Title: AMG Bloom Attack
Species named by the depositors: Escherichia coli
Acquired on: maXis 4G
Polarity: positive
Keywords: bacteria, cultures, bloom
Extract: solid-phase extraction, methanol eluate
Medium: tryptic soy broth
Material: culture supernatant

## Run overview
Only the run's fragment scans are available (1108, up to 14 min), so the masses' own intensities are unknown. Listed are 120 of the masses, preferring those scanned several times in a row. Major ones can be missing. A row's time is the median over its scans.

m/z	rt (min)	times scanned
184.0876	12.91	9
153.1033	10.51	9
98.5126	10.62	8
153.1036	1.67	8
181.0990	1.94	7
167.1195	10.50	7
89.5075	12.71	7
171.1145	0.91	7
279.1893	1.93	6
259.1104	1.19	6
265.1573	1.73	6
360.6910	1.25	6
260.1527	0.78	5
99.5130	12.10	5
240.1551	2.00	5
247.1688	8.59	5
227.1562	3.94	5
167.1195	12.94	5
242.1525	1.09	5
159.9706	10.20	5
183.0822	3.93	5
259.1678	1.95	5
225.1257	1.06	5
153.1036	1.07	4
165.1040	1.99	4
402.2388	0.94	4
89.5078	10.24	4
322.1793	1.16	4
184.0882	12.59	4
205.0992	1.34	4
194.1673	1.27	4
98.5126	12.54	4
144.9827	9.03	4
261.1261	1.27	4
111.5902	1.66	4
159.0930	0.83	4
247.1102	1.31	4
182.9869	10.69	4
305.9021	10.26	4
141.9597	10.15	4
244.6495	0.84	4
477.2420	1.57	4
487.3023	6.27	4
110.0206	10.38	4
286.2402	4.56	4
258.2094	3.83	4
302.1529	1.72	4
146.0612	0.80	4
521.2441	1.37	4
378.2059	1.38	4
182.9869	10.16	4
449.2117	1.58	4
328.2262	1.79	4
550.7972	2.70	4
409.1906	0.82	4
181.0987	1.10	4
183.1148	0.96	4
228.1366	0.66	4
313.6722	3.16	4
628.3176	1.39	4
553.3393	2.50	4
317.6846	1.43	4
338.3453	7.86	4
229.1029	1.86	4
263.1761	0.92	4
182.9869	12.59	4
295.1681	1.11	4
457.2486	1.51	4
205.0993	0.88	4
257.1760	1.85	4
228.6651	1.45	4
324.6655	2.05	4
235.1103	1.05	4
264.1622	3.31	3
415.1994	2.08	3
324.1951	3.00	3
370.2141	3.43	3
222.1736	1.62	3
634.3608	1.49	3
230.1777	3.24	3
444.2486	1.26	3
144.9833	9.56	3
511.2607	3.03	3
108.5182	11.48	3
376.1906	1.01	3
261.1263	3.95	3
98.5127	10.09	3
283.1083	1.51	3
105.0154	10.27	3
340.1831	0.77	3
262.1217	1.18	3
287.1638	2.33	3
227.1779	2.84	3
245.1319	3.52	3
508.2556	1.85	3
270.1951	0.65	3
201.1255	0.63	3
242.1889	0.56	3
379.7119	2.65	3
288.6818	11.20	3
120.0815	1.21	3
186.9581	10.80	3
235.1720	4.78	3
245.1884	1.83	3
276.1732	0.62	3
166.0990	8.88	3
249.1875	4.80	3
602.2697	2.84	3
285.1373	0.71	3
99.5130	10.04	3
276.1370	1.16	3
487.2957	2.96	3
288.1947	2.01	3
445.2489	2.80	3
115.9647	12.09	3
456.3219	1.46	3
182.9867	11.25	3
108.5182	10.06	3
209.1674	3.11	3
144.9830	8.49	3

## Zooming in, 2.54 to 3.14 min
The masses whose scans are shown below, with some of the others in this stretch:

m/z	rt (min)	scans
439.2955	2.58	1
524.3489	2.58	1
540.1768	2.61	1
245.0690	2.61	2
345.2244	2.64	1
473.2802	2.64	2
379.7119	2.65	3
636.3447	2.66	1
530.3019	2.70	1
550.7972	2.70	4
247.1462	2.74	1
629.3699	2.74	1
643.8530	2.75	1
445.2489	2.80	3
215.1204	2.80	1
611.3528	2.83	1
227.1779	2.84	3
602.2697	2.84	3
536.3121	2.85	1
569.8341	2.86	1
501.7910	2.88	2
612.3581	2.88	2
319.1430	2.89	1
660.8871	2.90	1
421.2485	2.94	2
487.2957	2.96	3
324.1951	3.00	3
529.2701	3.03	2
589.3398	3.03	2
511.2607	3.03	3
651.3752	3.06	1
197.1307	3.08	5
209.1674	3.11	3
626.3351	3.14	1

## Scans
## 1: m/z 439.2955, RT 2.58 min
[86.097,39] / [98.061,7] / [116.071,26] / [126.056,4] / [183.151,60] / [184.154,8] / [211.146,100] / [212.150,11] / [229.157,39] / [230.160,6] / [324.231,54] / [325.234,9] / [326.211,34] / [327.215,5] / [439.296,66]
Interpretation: Small ions: 116.071 C5H10NO2+, 86.097 C5H12N+. Possible markers: 86.097 (leucine or isoleucine immonium).

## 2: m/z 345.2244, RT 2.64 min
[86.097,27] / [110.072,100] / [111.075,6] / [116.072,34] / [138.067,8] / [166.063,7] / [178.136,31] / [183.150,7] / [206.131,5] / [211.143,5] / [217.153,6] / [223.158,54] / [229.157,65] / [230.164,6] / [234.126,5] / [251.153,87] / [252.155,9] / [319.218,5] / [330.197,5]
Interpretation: Reads as magnesium adduct ion (MgC13H34N2O5Na+).

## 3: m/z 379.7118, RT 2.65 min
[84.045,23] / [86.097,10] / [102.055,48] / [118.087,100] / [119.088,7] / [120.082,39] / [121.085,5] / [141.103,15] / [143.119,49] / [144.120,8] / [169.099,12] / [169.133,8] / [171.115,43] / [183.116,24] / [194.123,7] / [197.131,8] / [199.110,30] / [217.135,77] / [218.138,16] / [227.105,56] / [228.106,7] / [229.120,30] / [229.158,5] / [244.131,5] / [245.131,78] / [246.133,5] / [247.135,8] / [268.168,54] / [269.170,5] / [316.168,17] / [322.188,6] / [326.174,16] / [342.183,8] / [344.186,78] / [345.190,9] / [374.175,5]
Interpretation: Small ions: 143.119 C7H15N2O+, 141.103 C7H13N2O+, 118.087 C5H12NO2+, 102.055 C4H8NO2+, 86.097 C5H12N+, 84.045 C4H6NO+. Possible markers: 84.045 (glutamate or glutamine fragment).

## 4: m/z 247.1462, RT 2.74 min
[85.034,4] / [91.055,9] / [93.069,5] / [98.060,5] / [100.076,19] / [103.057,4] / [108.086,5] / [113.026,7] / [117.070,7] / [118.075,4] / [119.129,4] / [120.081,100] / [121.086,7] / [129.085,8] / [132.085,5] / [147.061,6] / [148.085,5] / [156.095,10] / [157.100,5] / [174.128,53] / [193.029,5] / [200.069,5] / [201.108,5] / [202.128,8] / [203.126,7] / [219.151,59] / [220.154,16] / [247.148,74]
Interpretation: Mass differences fit CO to 219.151. Small ions: 120.081 C8H10N+, 117.070 C9H9+. Possible markers: 120.081 (phenylalanine immonium).

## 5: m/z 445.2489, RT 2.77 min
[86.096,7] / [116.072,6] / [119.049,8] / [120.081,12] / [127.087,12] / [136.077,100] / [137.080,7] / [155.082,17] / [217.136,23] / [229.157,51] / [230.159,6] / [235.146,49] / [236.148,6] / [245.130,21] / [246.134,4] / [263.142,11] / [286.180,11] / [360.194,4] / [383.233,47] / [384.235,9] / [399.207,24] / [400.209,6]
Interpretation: Mass differences fit C2H6O to 399.207. Small ions: 120.081 C8H10N+, 116.072 C5H10NO2+, 86.096 C5H12N+.

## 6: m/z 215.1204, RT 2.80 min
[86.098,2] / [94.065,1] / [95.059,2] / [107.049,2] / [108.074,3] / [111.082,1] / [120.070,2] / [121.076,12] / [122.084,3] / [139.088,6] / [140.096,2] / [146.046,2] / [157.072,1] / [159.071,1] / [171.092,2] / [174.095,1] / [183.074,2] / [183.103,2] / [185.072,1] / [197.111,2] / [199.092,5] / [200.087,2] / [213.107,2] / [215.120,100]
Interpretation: Mass differences fit H2O to 197.111. Small ions: 111.082 C7H11O+, 86.098 C5H12N+.

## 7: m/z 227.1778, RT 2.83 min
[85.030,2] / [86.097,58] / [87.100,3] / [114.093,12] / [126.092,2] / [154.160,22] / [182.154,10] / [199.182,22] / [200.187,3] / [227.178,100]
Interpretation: Mass differences fit CO to 199.182, CH3NO to 182.154. Small ions: 154.160 C10H20N+, 86.097 C5H12N+. Possible markers: 86.097 (leucine or isoleucine immonium).

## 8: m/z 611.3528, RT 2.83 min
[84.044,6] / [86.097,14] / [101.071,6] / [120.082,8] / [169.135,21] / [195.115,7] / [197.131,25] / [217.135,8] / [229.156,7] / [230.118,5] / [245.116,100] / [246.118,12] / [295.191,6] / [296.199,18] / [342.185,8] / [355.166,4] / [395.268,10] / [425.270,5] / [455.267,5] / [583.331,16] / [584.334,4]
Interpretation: Ion formula probably C32H47N6O6+. This ion alone may not settle the call.
Fragment ions: 425.270 C27H37O4+; 355.166 C20H23N2O4+; 342.185 C24H24NO+; 296.199 C20H26NO+; 230.118 C14H16NO2+; 197.131 C15H17+; 195.115 C15H15+; 120.082 C8H10N+; 101.071 C4H9N2O+; 86.097 C5H12N+; 84.044 C4H6NO+

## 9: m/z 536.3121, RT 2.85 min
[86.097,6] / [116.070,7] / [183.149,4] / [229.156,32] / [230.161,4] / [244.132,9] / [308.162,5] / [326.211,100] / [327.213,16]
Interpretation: Likely formula C26H41N5O7 ([M+H]+, ion C26H42N5O7+). Class: Polypeptides.
Possible structures for C26H41N5O7 [M+H]+ (probability): CCC(C)C(NC(=O)C1CCCN1C(=O)C1CCCN1C(=O)C(NC(=O)C1CCC(=O)N1)C(C)C)C(=O)O (in silico) 10%; CC(C)CC(NC(=O)C1CCCN1C(=O)C1CCCN1C(=O)C(NC(=O)C1CCC(=O)N1)C(C)C)C(=O)O (in silico) 6%; none of these 84%
Fragment ions: 326.211 C21H28NO2+; 308.162 C15H22N3O4+; 244.132 C15H18NO2+; 183.149 C10H19N2O+; 116.070 C5H10NO2+; 86.097 C5H12N+

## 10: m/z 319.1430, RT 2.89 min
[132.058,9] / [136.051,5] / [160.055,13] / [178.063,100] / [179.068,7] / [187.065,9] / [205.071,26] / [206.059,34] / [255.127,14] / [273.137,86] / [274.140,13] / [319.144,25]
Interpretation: Likely formula C15H18N4O4 ([M+H]+, ion C15H19N4O4+). Class: Carboxylic acids and derivatives.
Fragment ions: 206.059 C14H8NO+; 205.071 C9H9N4O2+; 136.051 C6H6N3O+

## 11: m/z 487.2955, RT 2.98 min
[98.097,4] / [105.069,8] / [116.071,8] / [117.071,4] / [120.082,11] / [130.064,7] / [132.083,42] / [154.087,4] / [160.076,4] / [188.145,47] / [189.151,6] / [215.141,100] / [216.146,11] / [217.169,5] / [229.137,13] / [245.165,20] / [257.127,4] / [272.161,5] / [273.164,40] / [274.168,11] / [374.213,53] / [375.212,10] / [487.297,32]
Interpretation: Likely formula C26H38N4O5 ([M+H]+, ion C26H39N4O5+).
Fragment ions: 375.212 C22H31O5+; 374.213 C25H28NO2+; 272.161 C12H22N3O4+; 257.127 C15H17N2O2+; 245.165 C15H21N2O+; 217.169 C14H21N2+; 215.141 C15H19O+; 160.076 C10H10NO+; 154.087 C8H12NO2+; 130.064 C9H8N+; 120.082 C8H10N+; 117.071 C9H9+; 116.071 C5H10NO2+; 105.069 C8H9+; 98.097 C6H12N+

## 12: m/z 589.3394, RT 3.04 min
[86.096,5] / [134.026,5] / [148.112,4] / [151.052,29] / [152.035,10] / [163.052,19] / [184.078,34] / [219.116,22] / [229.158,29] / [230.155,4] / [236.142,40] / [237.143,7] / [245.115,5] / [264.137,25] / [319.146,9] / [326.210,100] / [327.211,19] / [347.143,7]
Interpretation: Likely formula C29H44N6O7 ([M+H]+, ion C29H45N6O7+).
Fragment ions: 347.143 C15H19N6O4+; 326.210 C21H28NO2+; 264.137 C18H18NO+; 236.142 C17H18N+; 230.155 C15H20NO+; 229.158 C16H21O+; 219.116 C17H15+; 163.052 C13H7+; 152.035 C7H6NO3+; 148.112 C10H14N+; 86.096 C5H12N+

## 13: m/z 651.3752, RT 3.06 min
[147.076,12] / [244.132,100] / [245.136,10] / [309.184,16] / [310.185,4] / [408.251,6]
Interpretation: Likely formula C31H50N6O9 ([M+H]+, ion C31H51N6O9+).
Fragment ions: 244.132 C15H18NO2+; 147.076 C5H11N2O3+

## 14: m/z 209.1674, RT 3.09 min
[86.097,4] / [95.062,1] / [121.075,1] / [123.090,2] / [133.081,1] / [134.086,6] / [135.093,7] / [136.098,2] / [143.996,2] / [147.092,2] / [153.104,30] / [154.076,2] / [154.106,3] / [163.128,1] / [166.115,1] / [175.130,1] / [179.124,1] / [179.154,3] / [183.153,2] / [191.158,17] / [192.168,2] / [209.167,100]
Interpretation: Mass differences fit C4H8 to 153.104. Small ions: 86.097 C5H12N+.

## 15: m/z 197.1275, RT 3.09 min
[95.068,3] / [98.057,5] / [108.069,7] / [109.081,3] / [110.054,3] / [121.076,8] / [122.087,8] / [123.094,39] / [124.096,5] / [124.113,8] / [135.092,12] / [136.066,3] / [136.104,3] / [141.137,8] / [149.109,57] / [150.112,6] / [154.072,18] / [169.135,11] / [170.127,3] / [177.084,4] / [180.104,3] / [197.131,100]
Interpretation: Small ions: 169.135 C9H17N2O+, 141.137 C8H17N2+, 124.113 C8H14N+.

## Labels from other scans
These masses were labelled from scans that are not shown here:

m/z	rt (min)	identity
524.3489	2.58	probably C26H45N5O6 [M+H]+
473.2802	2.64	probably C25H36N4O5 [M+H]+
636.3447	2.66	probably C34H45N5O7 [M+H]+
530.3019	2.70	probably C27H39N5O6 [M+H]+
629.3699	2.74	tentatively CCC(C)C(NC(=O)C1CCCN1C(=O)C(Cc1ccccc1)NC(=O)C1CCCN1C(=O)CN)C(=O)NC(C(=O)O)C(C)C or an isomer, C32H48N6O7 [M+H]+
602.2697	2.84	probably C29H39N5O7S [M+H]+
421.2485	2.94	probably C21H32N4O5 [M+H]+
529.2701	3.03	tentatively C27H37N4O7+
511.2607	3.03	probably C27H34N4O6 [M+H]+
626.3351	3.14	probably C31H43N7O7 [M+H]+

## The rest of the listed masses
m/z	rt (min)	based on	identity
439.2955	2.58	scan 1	no label
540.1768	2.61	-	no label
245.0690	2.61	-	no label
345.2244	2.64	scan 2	probably a magnesium adduct ion
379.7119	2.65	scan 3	no label
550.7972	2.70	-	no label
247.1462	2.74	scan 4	no label
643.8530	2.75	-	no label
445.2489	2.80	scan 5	no label
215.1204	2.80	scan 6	no label
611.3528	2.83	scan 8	tentatively C32H47N6O6+
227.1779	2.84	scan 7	no label
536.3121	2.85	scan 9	probably C26H41N5O7 [M+H]+
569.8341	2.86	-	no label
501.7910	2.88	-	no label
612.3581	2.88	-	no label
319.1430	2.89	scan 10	probably C15H18N4O4 [M+H]+
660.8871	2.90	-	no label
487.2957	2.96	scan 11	probably C26H38N4O5 [M+H]+
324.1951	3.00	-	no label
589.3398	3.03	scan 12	probably C29H44N6O7 [M+H]+
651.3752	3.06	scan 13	probably C31H50N6O9 [M+H]+
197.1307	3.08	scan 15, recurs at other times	no label (perhaps background, or a peak's tail)
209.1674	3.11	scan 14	no label